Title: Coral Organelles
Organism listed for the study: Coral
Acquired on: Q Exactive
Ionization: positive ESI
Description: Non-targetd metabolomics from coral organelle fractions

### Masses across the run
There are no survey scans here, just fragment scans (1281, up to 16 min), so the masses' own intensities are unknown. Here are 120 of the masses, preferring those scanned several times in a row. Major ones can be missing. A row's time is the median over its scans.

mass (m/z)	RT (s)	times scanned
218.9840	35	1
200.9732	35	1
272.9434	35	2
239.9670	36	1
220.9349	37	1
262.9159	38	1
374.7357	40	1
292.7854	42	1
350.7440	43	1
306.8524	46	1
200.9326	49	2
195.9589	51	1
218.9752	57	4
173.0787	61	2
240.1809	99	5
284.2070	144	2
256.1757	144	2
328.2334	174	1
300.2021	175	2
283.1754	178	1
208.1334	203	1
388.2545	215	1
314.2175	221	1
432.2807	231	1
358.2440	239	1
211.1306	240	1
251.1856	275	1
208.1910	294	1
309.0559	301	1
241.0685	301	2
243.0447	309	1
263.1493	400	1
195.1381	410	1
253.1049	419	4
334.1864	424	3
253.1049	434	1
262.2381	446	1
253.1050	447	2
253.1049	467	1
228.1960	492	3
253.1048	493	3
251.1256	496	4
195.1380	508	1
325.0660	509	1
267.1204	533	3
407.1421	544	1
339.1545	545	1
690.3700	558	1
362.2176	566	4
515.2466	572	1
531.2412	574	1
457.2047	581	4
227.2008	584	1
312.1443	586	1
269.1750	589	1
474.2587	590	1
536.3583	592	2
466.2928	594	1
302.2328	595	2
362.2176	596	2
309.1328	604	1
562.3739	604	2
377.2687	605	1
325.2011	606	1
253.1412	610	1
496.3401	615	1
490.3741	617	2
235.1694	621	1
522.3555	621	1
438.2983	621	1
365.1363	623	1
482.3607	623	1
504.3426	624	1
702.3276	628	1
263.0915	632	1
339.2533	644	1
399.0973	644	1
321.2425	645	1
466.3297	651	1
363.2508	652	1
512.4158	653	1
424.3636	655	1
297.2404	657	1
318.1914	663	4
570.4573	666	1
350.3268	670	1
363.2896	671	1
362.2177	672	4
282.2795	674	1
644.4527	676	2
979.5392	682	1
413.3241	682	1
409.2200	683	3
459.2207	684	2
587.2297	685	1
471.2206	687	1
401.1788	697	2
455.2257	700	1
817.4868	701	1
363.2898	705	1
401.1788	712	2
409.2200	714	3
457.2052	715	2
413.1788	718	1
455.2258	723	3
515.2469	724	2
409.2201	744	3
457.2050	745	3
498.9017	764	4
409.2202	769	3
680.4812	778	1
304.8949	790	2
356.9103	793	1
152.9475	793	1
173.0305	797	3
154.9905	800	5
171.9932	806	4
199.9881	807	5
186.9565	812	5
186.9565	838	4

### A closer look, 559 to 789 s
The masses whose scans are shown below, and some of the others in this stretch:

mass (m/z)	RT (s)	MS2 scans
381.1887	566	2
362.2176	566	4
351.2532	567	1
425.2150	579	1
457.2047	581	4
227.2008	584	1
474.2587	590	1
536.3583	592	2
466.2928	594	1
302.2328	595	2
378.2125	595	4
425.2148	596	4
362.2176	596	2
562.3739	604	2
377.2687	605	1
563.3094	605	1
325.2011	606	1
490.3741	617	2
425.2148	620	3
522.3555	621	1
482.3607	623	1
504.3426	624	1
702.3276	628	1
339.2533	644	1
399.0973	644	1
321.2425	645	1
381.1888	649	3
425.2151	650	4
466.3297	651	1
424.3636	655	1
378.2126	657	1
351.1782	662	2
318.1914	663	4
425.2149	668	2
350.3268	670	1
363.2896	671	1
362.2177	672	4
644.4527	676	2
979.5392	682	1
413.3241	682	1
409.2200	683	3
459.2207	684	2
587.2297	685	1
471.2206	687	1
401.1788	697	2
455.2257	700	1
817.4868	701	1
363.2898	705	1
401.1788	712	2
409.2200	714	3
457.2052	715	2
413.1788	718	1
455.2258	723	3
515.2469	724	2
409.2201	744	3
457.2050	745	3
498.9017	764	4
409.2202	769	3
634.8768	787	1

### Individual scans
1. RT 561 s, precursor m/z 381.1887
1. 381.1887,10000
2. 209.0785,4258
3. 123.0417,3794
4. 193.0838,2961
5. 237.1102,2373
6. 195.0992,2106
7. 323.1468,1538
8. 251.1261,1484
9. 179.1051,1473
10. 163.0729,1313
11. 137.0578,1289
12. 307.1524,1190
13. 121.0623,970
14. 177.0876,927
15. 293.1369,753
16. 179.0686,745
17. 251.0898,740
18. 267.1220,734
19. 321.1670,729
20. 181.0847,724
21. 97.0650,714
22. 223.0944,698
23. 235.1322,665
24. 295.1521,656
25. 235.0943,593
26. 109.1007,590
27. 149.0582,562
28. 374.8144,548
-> Ion C18H30NaO7+, likely [M+Na]+ of C18H30O7; structure open.
Peak formulas, by exact mass:
97.0650: C6H9O+
109.1007: C8H13+
121.0623: C6H10NaO+
137.0578: C6H10NaO2+
149.0582: C7H10NaO2+
163.0729: C8H12NaO2+
179.0686: C8H12NaO3+
179.1051: C9H16NaO2+
181.0847: C8H14NaO3+
193.0838: C9H14NaO3+ (loss of C9H16O4)
195.0992: C9H16NaO3+ (loss of C9H14O4)
209.0785: C9H14NaO4+ (loss of C9H16O3)
223.0944: C10H16NaO4+ (loss of C8H14O3)
235.0943: C11H16NaO4+ (loss of C7H14O3)
235.1322: C14H19O3+
237.1102: C11H18NaO4+ (loss of C7H12O3)
251.0898: C11H16NaO5+ (loss of C7H14O2)
251.1261: C12H20NaO4+ (loss of C6H10O3)
267.1220: C14H19O5+
293.1369: C14H22NaO5+ (loss of C4H8O2)
295.1521: C14H24NaO5+ (loss of C4H6O2)
307.1524: C15H24NaO5+ (loss of C3H6O2)
321.1670: C16H26NaO5+ (loss of C2H4O2)
323.1468: C15H24NaO6+ (loss of C3H6O)
381.1887: C18H30NaO7+ precursor

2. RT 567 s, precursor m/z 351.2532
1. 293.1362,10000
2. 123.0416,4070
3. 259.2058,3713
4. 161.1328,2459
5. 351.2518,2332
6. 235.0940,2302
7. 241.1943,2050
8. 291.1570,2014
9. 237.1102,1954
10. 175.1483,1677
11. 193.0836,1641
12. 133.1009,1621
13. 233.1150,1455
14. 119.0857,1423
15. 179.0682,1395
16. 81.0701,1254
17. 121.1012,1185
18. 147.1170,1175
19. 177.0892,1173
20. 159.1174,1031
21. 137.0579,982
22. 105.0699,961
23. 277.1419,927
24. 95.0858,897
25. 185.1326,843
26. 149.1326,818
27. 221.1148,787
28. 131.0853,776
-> Composition C21H35O4+; not identified further.

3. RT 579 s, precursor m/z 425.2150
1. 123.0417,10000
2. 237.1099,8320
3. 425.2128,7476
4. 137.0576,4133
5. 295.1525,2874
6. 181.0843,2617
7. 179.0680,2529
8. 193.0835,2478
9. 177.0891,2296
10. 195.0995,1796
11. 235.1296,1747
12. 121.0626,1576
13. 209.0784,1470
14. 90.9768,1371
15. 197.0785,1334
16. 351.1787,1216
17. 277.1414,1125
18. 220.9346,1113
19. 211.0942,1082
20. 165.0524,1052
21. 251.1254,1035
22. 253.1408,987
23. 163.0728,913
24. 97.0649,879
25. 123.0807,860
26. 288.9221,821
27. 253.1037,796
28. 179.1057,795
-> Ion C20H34NaO8+, likely [M+Na]+ of C20H34O8; structure open.
Peak formulas, by exact mass:
97.0649: C6H9O+
121.0626: C6H10NaO+
137.0576: C6H10NaO2+
163.0728: C8H12NaO2+
165.0524: C7H10NaO3+
177.0891: C9H14NaO2+
179.0680: C8H12NaO3+
181.0843: C8H14NaO3+
193.0835: C9H14NaO3+
195.0995: C9H16NaO3+
197.0785: C8H14NaO4+
209.0784: C9H14NaO4+
211.0942: C9H16NaO4+
237.1099: C11H18NaO4+ (loss of C9H16O4)
251.1254: C12H20NaO4+ (loss of C8H14O4)
253.1408: C12H22NaO4+ (loss of C8H12O4)
277.1414: C14H22NaO4+ (loss of C6H12O4)
295.1525: C14H24NaO5+ (loss of C6H10O3)
351.1787: C17H28NaO6+ (loss of C3H6O2)
425.2128: C20H34NaO8+ precursor

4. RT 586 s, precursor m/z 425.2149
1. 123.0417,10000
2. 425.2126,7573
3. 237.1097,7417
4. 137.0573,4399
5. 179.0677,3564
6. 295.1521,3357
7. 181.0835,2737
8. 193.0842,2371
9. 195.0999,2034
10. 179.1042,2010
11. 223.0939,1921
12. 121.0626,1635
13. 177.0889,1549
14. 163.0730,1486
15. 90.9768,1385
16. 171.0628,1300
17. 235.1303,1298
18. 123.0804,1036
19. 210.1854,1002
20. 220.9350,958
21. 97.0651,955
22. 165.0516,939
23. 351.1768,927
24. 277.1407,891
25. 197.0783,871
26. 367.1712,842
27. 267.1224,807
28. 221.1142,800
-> Ion C20H34NaO8+, likely [M+Na]+ of C20H34O8; structure open.
Peak formulas, by exact mass:
97.0651: C6H9O+
121.0626: C6H10NaO+
137.0573: C6H10NaO2+
163.0730: C8H12NaO2+
165.0516: C7H10NaO3+
171.0628: C6H12NaO4+
177.0889: C9H14NaO2+
179.0677: C8H12NaO3+
179.1042: C9H16NaO2+
181.0835: C8H14NaO3+
193.0842: C9H14NaO3+
195.0999: C9H16NaO3+
197.0783: C8H14NaO4+
221.1142: C11H18NaO3+
223.0939: C10H16NaO4+
235.1303: C12H20NaO3+ (loss of C8H14O5)
237.1097: C11H18NaO4+ (loss of C9H16O4)
267.1224: C14H19O5+
277.1407: C14H22NaO4+ (loss of C6H12O4)
295.1521: C14H24NaO5+ (loss of C6H10O3)
351.1768: C17H28NaO6+ (loss of C3H6O2)
425.2126: C20H34NaO8+ precursor

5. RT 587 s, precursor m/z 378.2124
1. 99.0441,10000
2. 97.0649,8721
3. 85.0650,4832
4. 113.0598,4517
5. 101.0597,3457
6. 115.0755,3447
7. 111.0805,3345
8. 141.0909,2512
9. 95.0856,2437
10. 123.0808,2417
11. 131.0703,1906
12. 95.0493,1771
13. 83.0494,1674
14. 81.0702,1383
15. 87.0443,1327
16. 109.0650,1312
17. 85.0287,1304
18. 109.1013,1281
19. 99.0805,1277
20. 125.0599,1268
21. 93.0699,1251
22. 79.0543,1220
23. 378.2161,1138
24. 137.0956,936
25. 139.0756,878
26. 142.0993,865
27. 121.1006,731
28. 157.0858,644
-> Composition C17H32NO8+; not identified further.
Peak formulas, by exact mass:
79.0543: C6H7+
81.0702: C6H9+
83.0494: C5H7O+
85.0287: C4H5O2+
85.0650: C5H9O+
87.0443: C4H7O2+
93.0699: C7H9+
95.0493: C6H7O+
95.0856: C7H11+
97.0649: C6H9O+
99.0441: C5H7O2+
99.0805: C6H11O+
101.0597: C5H9O2+
109.0650: C7H9O+
109.1013: C8H13+
111.0805: C7H11O+
113.0598: C6H9O2+
115.0755: C6H11O2+
121.1006: C9H13+
125.0599: C7H9O2+
131.0703: C6H11O3+
137.0956: C9H13O+
139.0756: C8H11O2+
141.0909: C8H13O2+
157.0858: C8H13O3+
378.2161: C17H32NO8+ precursor
Possible structures for C17H28O8 [M+NH4]+ (probability):
C(OCC(COCC1CO1)(COCC1CO1)COCC1CO1)C1CO1, p=25%
something else, p=75%

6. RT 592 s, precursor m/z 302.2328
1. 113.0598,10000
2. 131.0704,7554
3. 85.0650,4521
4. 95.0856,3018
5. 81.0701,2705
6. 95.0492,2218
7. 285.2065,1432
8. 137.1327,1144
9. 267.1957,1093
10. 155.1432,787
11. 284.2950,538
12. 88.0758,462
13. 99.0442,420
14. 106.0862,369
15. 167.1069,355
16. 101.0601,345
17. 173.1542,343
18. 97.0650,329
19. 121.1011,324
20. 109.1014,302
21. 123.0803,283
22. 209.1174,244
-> Composition C16H32NO4+; not identified further.
Peak formulas, by exact mass:
81.0701: C6H9+
85.0650: C5H9O+
95.0492: C6H7O+
95.0856: C7H11+
99.0442: C5H7O2+
113.0598: C6H9O2+ (loss of C10H23NO2)
131.0704: C6H11O3+ (loss of C10H21NO)
137.1327: C10H17+ (loss of C6H15NO4)
155.1432: C10H19O+ (loss of C6H13NO3)
267.1957: C16H27O3+ (loss of H2O + NH3)
285.2065: C16H29O4+ (loss of NH3)

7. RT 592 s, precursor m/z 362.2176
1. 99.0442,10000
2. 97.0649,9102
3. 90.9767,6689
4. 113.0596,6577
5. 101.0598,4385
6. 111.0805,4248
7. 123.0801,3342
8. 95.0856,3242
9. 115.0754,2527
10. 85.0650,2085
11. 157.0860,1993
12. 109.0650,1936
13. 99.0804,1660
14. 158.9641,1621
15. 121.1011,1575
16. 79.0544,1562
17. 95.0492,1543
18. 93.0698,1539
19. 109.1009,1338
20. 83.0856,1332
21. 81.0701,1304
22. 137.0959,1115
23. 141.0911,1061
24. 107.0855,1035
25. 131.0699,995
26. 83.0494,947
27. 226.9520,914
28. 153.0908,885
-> Ion C17H32NO7+, likely [M+NH4]+ of C17H28O7; structure open.
Peak formulas, by exact mass:
79.0544: C6H7+
81.0701: C6H9+
83.0494: C5H7O+
83.0856: C6H11+
85.0650: C5H9O+
93.0698: C7H9+
95.0492: C6H7O+
95.0856: C7H11+
97.0649: C6H9O+
99.0442: C5H7O2+
99.0804: C6H11O+
101.0598: C5H9O2+
107.0855: C8H11+
109.0650: C7H9O+
109.1009: C8H13+
111.0805: C7H11O+
113.0596: C6H9O2+
115.0754: C6H11O2+
121.1011: C9H13+
131.0699: C6H11O3+
137.0959: C9H13O+
141.0911: C8H13O2+
153.0908: C9H13O2+
157.0860: C8H13O3+

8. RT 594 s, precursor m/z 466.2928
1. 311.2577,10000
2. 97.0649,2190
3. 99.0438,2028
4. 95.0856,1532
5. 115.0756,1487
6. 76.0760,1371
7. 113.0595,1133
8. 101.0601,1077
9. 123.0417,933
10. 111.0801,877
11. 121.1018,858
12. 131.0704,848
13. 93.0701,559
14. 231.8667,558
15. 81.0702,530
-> Probably LPE 17:1, C22H44NO7P, as [M+H]+.
Peak formulas, by exact mass:
76.0760: C3H10NO+
81.0702: C6H9+
93.0701: C7H9+
95.0856: C7H11+
97.0649: C6H9O+
99.0438: C5H7O2+
101.0601: C5H9O2+
111.0801: C7H11O+
113.0595: C6H9O2+
115.0756: C6H11O2+
121.1018: C9H13+
131.0704: C6H11O3+
311.2577: C19H35O3+ (loss of C3H10NO4P)

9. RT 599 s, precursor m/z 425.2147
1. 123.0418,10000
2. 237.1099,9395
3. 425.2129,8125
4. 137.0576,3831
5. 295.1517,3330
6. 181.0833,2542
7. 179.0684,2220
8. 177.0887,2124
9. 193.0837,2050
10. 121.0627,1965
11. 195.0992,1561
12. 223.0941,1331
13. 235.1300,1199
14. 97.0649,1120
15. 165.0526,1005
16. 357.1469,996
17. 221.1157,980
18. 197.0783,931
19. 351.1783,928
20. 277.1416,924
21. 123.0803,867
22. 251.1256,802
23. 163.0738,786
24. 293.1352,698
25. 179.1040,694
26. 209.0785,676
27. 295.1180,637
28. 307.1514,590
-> Ion C20H34NaO8+, likely [M+Na]+ of C20H34O8; structure open.
Peak formulas, by exact mass:
97.0649: C6H9O+
121.0627: C6H10NaO+
137.0576: C6H10NaO2+
163.0738: C8H12NaO2+
165.0526: C7H10NaO3+
177.0887: C9H14NaO2+
179.0684: C8H12NaO3+
179.1040: C9H16NaO2+
181.0833: C8H14NaO3+
193.0837: C9H14NaO3+
195.0992: C9H16NaO3+
197.0783: C8H14NaO4+
209.0785: C9H14NaO4+
221.1157: C11H18NaO3+
223.0941: C10H16NaO4+
235.1300: C12H20NaO3+ (loss of C8H14O5)
237.1099: C11H18NaO4+ (loss of C9H16O4)
251.1256: C12H20NaO4+ (loss of C8H14O4)
277.1416: C14H22NaO4+ (loss of C6H12O4)
293.1352: C14H22NaO5+ (loss of C6H12O3)
295.1517: C14H24NaO5+ (loss of C6H10O3)
307.1514: C15H24NaO5+ (loss of C5H10O3)
351.1783: C17H28NaO6+ (loss of C3H6O2)
425.2129: C20H34NaO8+ precursor

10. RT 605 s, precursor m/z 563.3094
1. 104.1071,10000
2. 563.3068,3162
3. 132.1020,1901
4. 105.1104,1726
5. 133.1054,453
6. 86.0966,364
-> Low-mass fragments fit 132.1020 C6H14NO2+, 104.1071 C5H14NO+. Often a marker: 104.1071 (choline); isomers are possible.

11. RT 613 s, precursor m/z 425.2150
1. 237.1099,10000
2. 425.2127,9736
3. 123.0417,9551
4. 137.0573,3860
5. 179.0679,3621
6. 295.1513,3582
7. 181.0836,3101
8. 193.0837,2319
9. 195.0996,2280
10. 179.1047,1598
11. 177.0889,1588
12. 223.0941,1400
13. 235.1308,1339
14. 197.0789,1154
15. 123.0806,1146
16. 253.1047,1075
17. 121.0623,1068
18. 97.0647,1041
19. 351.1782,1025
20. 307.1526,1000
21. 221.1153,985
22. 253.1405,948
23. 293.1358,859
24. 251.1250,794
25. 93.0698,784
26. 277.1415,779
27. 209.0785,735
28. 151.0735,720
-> Ion C20H34NaO8+, likely [M+Na]+ of C20H34O8; structure open.
Peak formulas, by exact mass:
93.0698: C7H9+
97.0647: C6H9O+
121.0623: C6H10NaO+
137.0573: C6H10NaO2+
151.0735: C7H12NaO2+
177.0889: C9H14NaO2+
179.0679: C8H12NaO3+
179.1047: C9H16NaO2+
181.0836: C8H14NaO3+
193.0837: C9H14NaO3+
195.0996: C9H16NaO3+
197.0789: C8H14NaO4+
209.0785: C9H14NaO4+
221.1153: C11H18NaO3+
223.0941: C10H16NaO4+
235.1308: C12H20NaO3+ (loss of C8H14O5)
237.1099: C11H18NaO4+ (loss of C9H16O4)
251.1250: C12H20NaO4+ (loss of C8H14O4)
253.1047: C11H18NaO5+ (loss of C9H16O3)
253.1405: C12H22NaO4+ (loss of C8H12O4)
277.1415: C14H22NaO4+ (loss of C6H12O4)
293.1358: C14H22NaO5+ (loss of C6H12O3)
295.1513: C14H24NaO5+ (loss of C6H10O3)
307.1526: C15H24NaO5+ (loss of C5H10O3)
351.1782: C17H28NaO6+ (loss of C3H6O2)
425.2127: C20H34NaO8+ precursor

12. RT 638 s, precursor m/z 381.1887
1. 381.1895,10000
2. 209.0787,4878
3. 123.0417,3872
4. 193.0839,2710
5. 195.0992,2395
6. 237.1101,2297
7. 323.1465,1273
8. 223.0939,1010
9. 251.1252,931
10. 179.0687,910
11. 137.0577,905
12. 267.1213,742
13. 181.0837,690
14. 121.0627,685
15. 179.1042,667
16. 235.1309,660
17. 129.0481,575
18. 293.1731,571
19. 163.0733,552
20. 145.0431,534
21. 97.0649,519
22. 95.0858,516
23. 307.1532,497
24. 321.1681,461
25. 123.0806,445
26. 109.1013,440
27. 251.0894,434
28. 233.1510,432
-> Ion C18H30NaO7+, likely [M+Na]+ of C18H30O7; structure open.
Peak formulas, by exact mass:
95.0858: C7H11+
97.0649: C6H9O+
109.1013: C8H13+
121.0627: C6H10NaO+
137.0577: C6H10NaO2+
163.0733: C8H12NaO2+
179.0687: C8H12NaO3+
179.1042: C9H16NaO2+
181.0837: C8H14NaO3+
193.0839: C9H14NaO3+ (loss of C9H16O4)
195.0992: C9H16NaO3+ (loss of C9H14O4)
209.0787: C9H14NaO4+ (loss of C9H16O3)
223.0939: C10H16NaO4+ (loss of C8H14O3)
233.1510: C13H22NaO2+ (loss of C5H8O5)
235.1309: C12H20NaO3+ (loss of C6H10O4)
237.1101: C11H18NaO4+ (loss of C7H12O3)
251.0894: C11H16NaO5+ (loss of C7H14O2)
251.1252: C12H20NaO4+ (loss of C6H10O3)
267.1213: C12H20NaO5+ (loss of C6H10O2)
293.1731: C15H26NaO4+ (loss of C3H4O3)
307.1532: C17H23O5+
321.1681: C16H26NaO5+ (loss of C2H4O2)
323.1465: C15H24NaO6+ (loss of C3H6O)
381.1895: C18H30NaO7+ precursor

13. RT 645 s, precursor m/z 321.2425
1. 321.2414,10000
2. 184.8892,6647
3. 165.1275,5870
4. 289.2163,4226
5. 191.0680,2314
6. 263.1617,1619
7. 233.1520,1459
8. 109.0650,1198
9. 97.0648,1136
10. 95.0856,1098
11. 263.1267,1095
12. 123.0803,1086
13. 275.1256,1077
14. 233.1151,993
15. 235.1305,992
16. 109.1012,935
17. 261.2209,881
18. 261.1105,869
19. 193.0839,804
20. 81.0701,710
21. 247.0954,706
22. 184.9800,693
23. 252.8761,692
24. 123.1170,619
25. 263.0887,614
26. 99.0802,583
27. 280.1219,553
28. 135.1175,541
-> Composition C20H33O3+; not identified further. A better scan would help confirm this.

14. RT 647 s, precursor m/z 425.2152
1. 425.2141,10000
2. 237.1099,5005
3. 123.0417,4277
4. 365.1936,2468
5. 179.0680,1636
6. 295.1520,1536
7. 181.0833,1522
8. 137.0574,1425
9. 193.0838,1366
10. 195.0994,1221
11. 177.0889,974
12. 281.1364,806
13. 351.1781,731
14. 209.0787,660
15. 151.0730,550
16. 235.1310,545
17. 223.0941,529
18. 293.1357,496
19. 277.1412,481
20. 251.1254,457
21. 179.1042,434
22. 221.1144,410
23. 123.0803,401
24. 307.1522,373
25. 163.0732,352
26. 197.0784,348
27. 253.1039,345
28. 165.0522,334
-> Ion C20H34NaO8+, likely [M+Na]+ of C20H34O8; structure open.
Peak formulas, by exact mass:
137.0574: C6H10NaO2+
151.0730: C7H12NaO2+
163.0732: C8H12NaO2+
165.0522: C7H10NaO3+
177.0889: C9H14NaO2+
179.0680: C8H12NaO3+
179.1042: C9H16NaO2+
181.0833: C8H14NaO3+
193.0838: C9H14NaO3+
195.0994: C9H16NaO3+
197.0784: C8H14NaO4+
209.0787: C9H14NaO4+
221.1144: C11H18NaO3+
223.0941: C10H16NaO4+
235.1310: C12H20NaO3+ (loss of C8H14O5)
237.1099: C11H18NaO4+ (loss of C9H16O4)
251.1254: C12H20NaO4+ (loss of C8H14O4)
253.1039: C11H18NaO5+ (loss of C9H16O3)
277.1412: C14H22NaO4+ (loss of C6H12O4)
281.1364: C13H22NaO5+ (loss of C7H12O3)
293.1357: C14H22NaO5+ (loss of C6H12O3)
295.1520: C14H24NaO5+ (loss of C6H10O3)
307.1522: C15H24NaO5+ (loss of C5H10O3)
351.1781: C17H28NaO6+ (loss of C3H6O2)
365.1936: C18H30NaO6+ (loss of C2H4O2)
425.2141: C20H34NaO8+ precursor

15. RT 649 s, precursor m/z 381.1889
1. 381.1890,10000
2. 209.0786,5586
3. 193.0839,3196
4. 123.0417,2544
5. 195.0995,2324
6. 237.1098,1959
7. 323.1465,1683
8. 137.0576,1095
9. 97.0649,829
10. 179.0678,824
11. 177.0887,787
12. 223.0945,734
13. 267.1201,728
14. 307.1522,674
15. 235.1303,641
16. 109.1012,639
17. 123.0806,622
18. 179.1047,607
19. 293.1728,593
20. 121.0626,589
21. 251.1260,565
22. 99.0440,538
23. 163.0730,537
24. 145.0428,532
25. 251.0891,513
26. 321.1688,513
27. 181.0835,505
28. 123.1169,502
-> Ion C18H30NaO7+, likely [M+Na]+ of C18H30O7; structure open.
Peak formulas, by exact mass:
97.0649: C6H9O+
99.0440: C5H7O2+
109.1012: C8H13+
121.0626: C6H10NaO+
123.1169: C9H15+
137.0576: C6H10NaO2+
163.0730: C8H12NaO2+
177.0887: C9H14NaO2+
179.0678: C8H12NaO3+
179.1047: C9H16NaO2+
181.0835: C8H14NaO3+
193.0839: C9H14NaO3+ (loss of C9H16O4)
195.0995: C9H16NaO3+ (loss of C9H14O4)
209.0786: C9H14NaO4+ (loss of C9H16O3)
223.0945: C10H16NaO4+ (loss of C8H14O3)
235.1303: C12H20NaO3+ (loss of C6H10O4)
237.1098: C11H18NaO4+ (loss of C7H12O3)
251.0891: C11H16NaO5+ (loss of C7H14O2)
251.1260: C12H20NaO4+ (loss of C6H10O3)
267.1201: C12H20NaO5+ (loss of C6H10O2)
293.1728: C15H26NaO4+ (loss of C3H4O3)
307.1522: C15H24NaO5+ (loss of C3H6O2)
323.1465: C15H24NaO6+ (loss of C3H6O)
381.1890: C18H30NaO7+ precursor

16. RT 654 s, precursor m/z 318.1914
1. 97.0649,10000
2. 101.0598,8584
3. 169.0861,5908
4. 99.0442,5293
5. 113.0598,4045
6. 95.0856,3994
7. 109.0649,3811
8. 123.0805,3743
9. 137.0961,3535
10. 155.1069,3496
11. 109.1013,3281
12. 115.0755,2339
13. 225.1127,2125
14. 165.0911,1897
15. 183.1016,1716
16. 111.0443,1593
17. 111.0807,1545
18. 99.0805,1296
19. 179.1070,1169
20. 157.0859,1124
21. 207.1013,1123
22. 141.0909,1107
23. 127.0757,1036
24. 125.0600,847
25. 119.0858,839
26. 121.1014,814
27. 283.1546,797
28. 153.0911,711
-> Composition C15H28NO6+; not identified further.
Peak formulas, by exact mass:
95.0856: C7H11+
97.0649: C6H9O+
99.0442: C5H7O2+
99.0805: C6H11O+
101.0598: C5H9O2+
109.0649: C7H9O+
109.1013: C8H13+
111.0443: C6H7O2+
111.0807: C7H11O+
113.0598: C6H9O2+
115.0755: C6H11O2+
119.0858: C9H11+
121.1014: C9H13+ (loss of C6H15NO6)
125.0600: C7H9O2+ (loss of C8H19NO4)
127.0757: C7H11O2+ (loss of C8H17NO4)
137.0961: C9H13O+ (loss of C6H15NO5)
141.0909: C8H13O2+ (loss of C7H15NO4)
153.0911: C9H13O2+ (loss of C6H15NO4)
155.1069: C9H15O2+ (loss of C6H13NO4)
157.0859: C8H13O3+ (loss of C7H15NO3)
165.0911: C10H13O2+
169.0861: C9H13O3+ (loss of C6H15NO3)
183.1016: C10H15O3+ (loss of C5H13NO3)
207.1013: C12H15O3+
225.1127: C12H17O4+
283.1546: C15H23O5+ (loss of H2O + NH3)

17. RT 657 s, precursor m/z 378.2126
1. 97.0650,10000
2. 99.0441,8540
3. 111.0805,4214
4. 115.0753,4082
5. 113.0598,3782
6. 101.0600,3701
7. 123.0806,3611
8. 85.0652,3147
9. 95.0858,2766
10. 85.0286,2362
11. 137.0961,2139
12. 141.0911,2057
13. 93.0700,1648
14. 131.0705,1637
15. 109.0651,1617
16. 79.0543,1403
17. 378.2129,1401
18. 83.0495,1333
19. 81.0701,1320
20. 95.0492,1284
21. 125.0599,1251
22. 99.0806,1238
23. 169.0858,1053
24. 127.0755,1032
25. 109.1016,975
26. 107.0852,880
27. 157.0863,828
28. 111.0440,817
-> Composition C17H32NO8+; not identified further.
Peak formulas, by exact mass:
79.0543: C6H7+
81.0701: C6H9+
83.0495: C5H7O+
85.0286: C4H5O2+
85.0652: C5H9O+
93.0700: C7H9+
95.0492: C6H7O+
95.0858: C7H11+
97.0650: C6H9O+
99.0441: C5H7O2+
99.0806: C6H11O+
101.0600: C5H9O2+
107.0852: C8H11+
109.0651: C7H9O+
109.1016: C8H13+
111.0440: C6H7O2+
111.0805: C7H11O+
113.0598: C6H9O2+
115.0753: C6H11O2+
125.0599: C7H9O2+
127.0755: C7H11O2+
131.0705: C6H11O3+
137.0961: C9H13O+
141.0911: C8H13O2+
157.0863: C8H13O3+
169.0858: C9H13O3+
378.2129: C17H32NO8+ precursor
Possible structures for C17H28O8 [M+NH4]+ (probability):
C(OCC(COCC1CO1)(COCC1CO1)COCC1CO1)C1CO1, p=25%
something else, p=75%

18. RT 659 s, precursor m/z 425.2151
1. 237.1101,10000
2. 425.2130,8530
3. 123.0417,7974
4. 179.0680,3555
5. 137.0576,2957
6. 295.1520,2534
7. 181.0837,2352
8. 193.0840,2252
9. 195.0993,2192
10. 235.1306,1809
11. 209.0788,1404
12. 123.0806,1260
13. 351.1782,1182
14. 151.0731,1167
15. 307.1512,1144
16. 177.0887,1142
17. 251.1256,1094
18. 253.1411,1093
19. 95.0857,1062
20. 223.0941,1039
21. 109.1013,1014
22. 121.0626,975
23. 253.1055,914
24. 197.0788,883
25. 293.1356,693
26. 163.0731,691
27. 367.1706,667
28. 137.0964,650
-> Ion C20H34NaO8+, likely [M+Na]+ of C20H34O8; structure open.
Peak formulas, by exact mass:
95.0857: C7H11+
109.1013: C8H13+
121.0626: C6H10NaO+
137.0576: C6H10NaO2+
137.0964: C9H13O+
151.0731: C7H12NaO2+
163.0731: C8H12NaO2+
177.0887: C9H14NaO2+
179.0680: C8H12NaO3+
181.0837: C8H14NaO3+
193.0840: C9H14NaO3+
195.0993: C9H16NaO3+
197.0788: C8H14NaO4+
209.0788: C9H14NaO4+
223.0941: C10H16NaO4+
235.1306: C12H20NaO3+ (loss of C8H14O5)
237.1101: C11H18NaO4+ (loss of C9H16O4)
251.1256: C12H20NaO4+ (loss of C8H14O4)
253.1055: C11H18NaO5+ (loss of C9H16O3)
253.1411: C12H22NaO4+ (loss of C8H12O4)
293.1356: C14H22NaO5+ (loss of C6H12O3)
295.1520: C14H24NaO5+ (loss of C6H10O3)
307.1512: C15H24NaO5+ (loss of C5H10O3)
351.1782: C17H28NaO6+ (loss of C3H6O2)
425.2130: C20H34NaO8+ precursor

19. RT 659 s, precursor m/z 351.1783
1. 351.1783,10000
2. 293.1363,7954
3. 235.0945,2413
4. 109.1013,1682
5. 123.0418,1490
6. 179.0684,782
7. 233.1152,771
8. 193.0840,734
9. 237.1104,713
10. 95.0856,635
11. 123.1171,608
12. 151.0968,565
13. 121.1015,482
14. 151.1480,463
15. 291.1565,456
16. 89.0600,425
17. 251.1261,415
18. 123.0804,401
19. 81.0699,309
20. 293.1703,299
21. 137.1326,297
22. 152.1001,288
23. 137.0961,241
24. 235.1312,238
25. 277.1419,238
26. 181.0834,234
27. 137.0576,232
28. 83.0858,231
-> Ion C17H28NaO6+, likely [M+Na]+ of C17H28O6; structure open.
Peak formulas, by exact mass:
89.0600: C4H9O2+
95.0856: C7H11+
109.1013: C8H13+
121.1015: C9H13+
123.1171: C9H15+
151.0968: C6H15O4+
151.1480: C11H19+
179.0684: C8H12NaO3+ (loss of C9H16O3)
193.0840: C9H14NaO3+ (loss of C8H14O3)
233.1152: C12H18NaO3+ (loss of C5H10O3)
235.0945: C11H16NaO4+ (loss of C6H12O2)
237.1104: C11H18NaO4+ (loss of C6H10O2)
251.1261: C12H20NaO4+ (loss of C5H8O2)
291.1565: C15H24NaO4+ (loss of C2H4O2)
293.1363: C14H22NaO5+ (loss of C3H6O)
351.1783: C17H28NaO6+ precursor

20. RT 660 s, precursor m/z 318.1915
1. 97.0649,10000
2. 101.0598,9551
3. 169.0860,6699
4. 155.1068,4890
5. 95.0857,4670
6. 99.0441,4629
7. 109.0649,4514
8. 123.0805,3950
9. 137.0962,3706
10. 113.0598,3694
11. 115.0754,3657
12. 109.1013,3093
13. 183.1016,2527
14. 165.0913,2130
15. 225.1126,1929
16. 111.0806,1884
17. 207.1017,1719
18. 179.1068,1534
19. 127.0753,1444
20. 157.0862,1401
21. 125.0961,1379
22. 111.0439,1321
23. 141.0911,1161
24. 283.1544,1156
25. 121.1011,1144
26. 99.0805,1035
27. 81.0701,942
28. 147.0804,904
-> Composition C15H28NO6+; not identified further.
Peak formulas, by exact mass:
81.0701: C6H9+
95.0857: C7H11+
97.0649: C6H9O+
99.0441: C5H7O2+
99.0805: C6H11O+
101.0598: C5H9O2+
109.0649: C7H9O+
109.1013: C8H13+
111.0439: C6H7O2+
111.0806: C7H11O+
113.0598: C6H9O2+
115.0754: C6H11O2+
121.1011: C9H13+ (loss of C6H15NO6)
125.0961: C8H13O+ (loss of C7H15NO5)
127.0753: C7H11O2+ (loss of C8H17NO4)
137.0962: C9H13O+ (loss of C6H15NO5)
141.0911: C8H13O2+ (loss of C7H15NO4)
147.0804: C10H11O+
155.1068: C9H15O2+ (loss of C6H13NO4)
157.0862: C8H13O3+ (loss of C7H15NO3)
165.0913: C10H13O2+
169.0860: C9H13O3+ (loss of C6H15NO3)
183.1016: C10H15O3+ (loss of C5H13NO3)
207.1017: C12H15O3+
225.1126: C12H17O4+
283.1544: C15H23O5+ (loss of H2O + NH3)

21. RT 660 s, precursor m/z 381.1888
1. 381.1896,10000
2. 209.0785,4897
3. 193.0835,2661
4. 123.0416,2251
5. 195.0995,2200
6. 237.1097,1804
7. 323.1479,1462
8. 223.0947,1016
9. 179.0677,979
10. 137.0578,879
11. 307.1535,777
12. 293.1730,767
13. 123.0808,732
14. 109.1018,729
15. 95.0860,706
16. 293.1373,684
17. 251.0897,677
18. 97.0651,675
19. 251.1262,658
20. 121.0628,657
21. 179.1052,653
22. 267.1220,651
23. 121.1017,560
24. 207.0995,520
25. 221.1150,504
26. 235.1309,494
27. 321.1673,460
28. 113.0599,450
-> Ion C18H30NaO7+, likely [M+Na]+ of C18H30O7; structure open.
Peak formulas, by exact mass:
95.0860: C7H11+
97.0651: C6H9O+
109.1018: C8H13+
113.0599: C6H9O2+
121.0628: C6H10NaO+
121.1017: C9H13+
137.0578: C6H10NaO2+
179.0677: C8H12NaO3+
179.1052: C9H16NaO2+
193.0835: C9H14NaO3+ (loss of C9H16O4)
195.0995: C9H16NaO3+ (loss of C9H14O4)
207.0995: C10H16NaO3+ (loss of C8H14O4)
209.0785: C9H14NaO4+ (loss of C9H16O3)
221.1150: C11H18NaO3+ (loss of C7H12O4)
223.0947: C10H16NaO4+ (loss of C8H14O3)
235.1309: C12H20NaO3+ (loss of C6H10O4)
237.1097: C11H18NaO4+ (loss of C7H12O3)
251.0897: C11H16NaO5+ (loss of C7H14O2)
251.1262: C12H20NaO4+ (loss of C6H10O3)
267.1220: C14H19O5+
293.1373: C14H22NaO5+ (loss of C4H8O2)
293.1730: C15H26NaO4+ (loss of C3H4O3)
307.1535: C17H23O5+
321.1673: C16H26NaO5+ (loss of C2H4O2)
381.1896: C18H30NaO7+ precursor

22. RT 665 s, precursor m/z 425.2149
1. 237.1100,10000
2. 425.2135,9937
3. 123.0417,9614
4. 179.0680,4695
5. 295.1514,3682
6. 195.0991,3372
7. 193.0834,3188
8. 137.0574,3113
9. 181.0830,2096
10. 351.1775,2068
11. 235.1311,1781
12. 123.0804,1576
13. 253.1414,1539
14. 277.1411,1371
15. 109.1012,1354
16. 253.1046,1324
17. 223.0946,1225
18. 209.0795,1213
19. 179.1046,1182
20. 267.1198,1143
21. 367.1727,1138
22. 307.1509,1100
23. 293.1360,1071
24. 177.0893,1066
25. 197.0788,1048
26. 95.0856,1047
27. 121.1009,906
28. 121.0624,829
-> Ion C20H34NaO8+, likely [M+Na]+ of C20H34O8; structure open.
Peak formulas, by exact mass:
95.0856: C7H11+
109.1012: C8H13+
121.0624: C6H10NaO+
121.1009: C9H13+
137.0574: C6H10NaO2+
177.0893: C9H14NaO2+
179.0680: C8H12NaO3+
179.1046: C9H16NaO2+
181.0830: C8H14NaO3+
193.0834: C9H14NaO3+
195.0991: C9H16NaO3+
197.0788: C8H14NaO4+
209.0795: C9H14NaO4+
223.0946: C10H16NaO4+
235.1311: C12H20NaO3+ (loss of C8H14O5)
237.1100: C11H18NaO4+ (loss of C9H16O4)
253.1046: C11H18NaO5+ (loss of C9H16O3)
253.1414: C12H22NaO4+ (loss of C8H12O4)
267.1198: C12H20NaO5+ (loss of C8H14O3)
277.1411: C14H22NaO4+ (loss of C6H12O4)
293.1360: C14H22NaO5+ (loss of C6H12O3)
295.1514: C14H24NaO5+ (loss of C6H10O3)
307.1509: C15H24NaO5+ (loss of C5H10O3)
351.1775: C17H28NaO6+ (loss of C3H6O2)
367.1727: C17H28NaO7+ (loss of C3H6O)
425.2135: C20H34NaO8+ precursor

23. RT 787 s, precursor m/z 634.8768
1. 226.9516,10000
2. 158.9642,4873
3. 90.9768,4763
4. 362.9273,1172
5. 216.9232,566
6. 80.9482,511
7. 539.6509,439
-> Reads as salt cluster ion.

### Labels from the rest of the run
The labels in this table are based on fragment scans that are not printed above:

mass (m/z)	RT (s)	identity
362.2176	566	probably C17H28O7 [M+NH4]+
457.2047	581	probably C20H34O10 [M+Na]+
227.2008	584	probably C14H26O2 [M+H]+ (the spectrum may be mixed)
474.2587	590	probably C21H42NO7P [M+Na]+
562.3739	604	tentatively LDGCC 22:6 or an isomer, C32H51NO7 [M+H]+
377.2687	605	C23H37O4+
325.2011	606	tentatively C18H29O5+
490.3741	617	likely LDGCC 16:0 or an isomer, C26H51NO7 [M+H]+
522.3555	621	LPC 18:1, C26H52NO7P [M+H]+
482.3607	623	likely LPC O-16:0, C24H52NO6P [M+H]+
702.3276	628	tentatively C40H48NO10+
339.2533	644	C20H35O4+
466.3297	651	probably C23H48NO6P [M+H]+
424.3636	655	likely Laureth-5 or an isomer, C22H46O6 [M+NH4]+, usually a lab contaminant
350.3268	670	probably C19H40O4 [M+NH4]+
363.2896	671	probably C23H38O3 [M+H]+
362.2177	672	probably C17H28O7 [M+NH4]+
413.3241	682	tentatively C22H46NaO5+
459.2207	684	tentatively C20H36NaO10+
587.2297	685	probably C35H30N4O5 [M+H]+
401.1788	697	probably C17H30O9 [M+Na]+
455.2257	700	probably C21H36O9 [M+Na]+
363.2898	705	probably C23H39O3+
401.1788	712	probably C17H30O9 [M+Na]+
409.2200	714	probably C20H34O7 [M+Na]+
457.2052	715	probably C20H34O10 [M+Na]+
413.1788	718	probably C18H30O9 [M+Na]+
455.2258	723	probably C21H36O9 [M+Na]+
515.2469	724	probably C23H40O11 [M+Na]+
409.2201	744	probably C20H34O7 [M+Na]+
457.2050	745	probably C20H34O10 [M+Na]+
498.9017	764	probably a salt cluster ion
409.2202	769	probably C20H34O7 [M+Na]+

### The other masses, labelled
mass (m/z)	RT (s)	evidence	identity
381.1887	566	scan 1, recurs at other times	probably C18H30O7 [M+Na]+ (perhaps background, or a peak's tail)
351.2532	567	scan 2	probably C21H35O4+
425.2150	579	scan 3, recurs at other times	probably C20H34O8 [M+Na]+ (perhaps background, or a peak's tail)
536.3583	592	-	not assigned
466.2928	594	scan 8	likely LPE 17:1, C22H44NO7P [M+H]+
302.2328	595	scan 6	C16H32NO4+
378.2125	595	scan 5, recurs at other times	C17H32NO8+ (perhaps background, or a peak's tail)
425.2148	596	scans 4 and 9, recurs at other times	probably C20H34O8 [M+Na]+ (perhaps background, or a peak's tail)
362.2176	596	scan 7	probably C17H28O7 [M+NH4]+
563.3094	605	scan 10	not assigned
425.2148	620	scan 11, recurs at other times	probably C20H34O8 [M+Na]+ (perhaps background, or a peak's tail)
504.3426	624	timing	probably [M+Na]+ of the molecule that gives 482.3607 (likely LPC O-16:0)
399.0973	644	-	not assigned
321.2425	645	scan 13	probably C20H33O3+
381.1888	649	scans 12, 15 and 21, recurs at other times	probably C18H30O7 [M+Na]+ (perhaps background, or a peak's tail)
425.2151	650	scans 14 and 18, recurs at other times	probably C20H34O8 [M+Na]+ (perhaps background, or a peak's tail)
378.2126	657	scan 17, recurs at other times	C17H32NO8+ (perhaps background, or a peak's tail)
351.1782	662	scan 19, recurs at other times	probably C17H28O6 [M+Na]+ (perhaps background, or a peak's tail)
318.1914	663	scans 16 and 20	C15H28NO6+
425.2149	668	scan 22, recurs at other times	probably C20H34O8 [M+Na]+ (perhaps background, or a peak's tail)
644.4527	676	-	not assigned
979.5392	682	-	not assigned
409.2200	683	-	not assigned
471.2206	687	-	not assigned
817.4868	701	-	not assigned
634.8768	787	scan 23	probably a salt cluster ion

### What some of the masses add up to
- At 623 s, 2 masses probably come from one molecule, likely LPC O-16:0 (C24H52NO6P): 482.3607 [M+H]+ and 504.3426 [M+Na]+.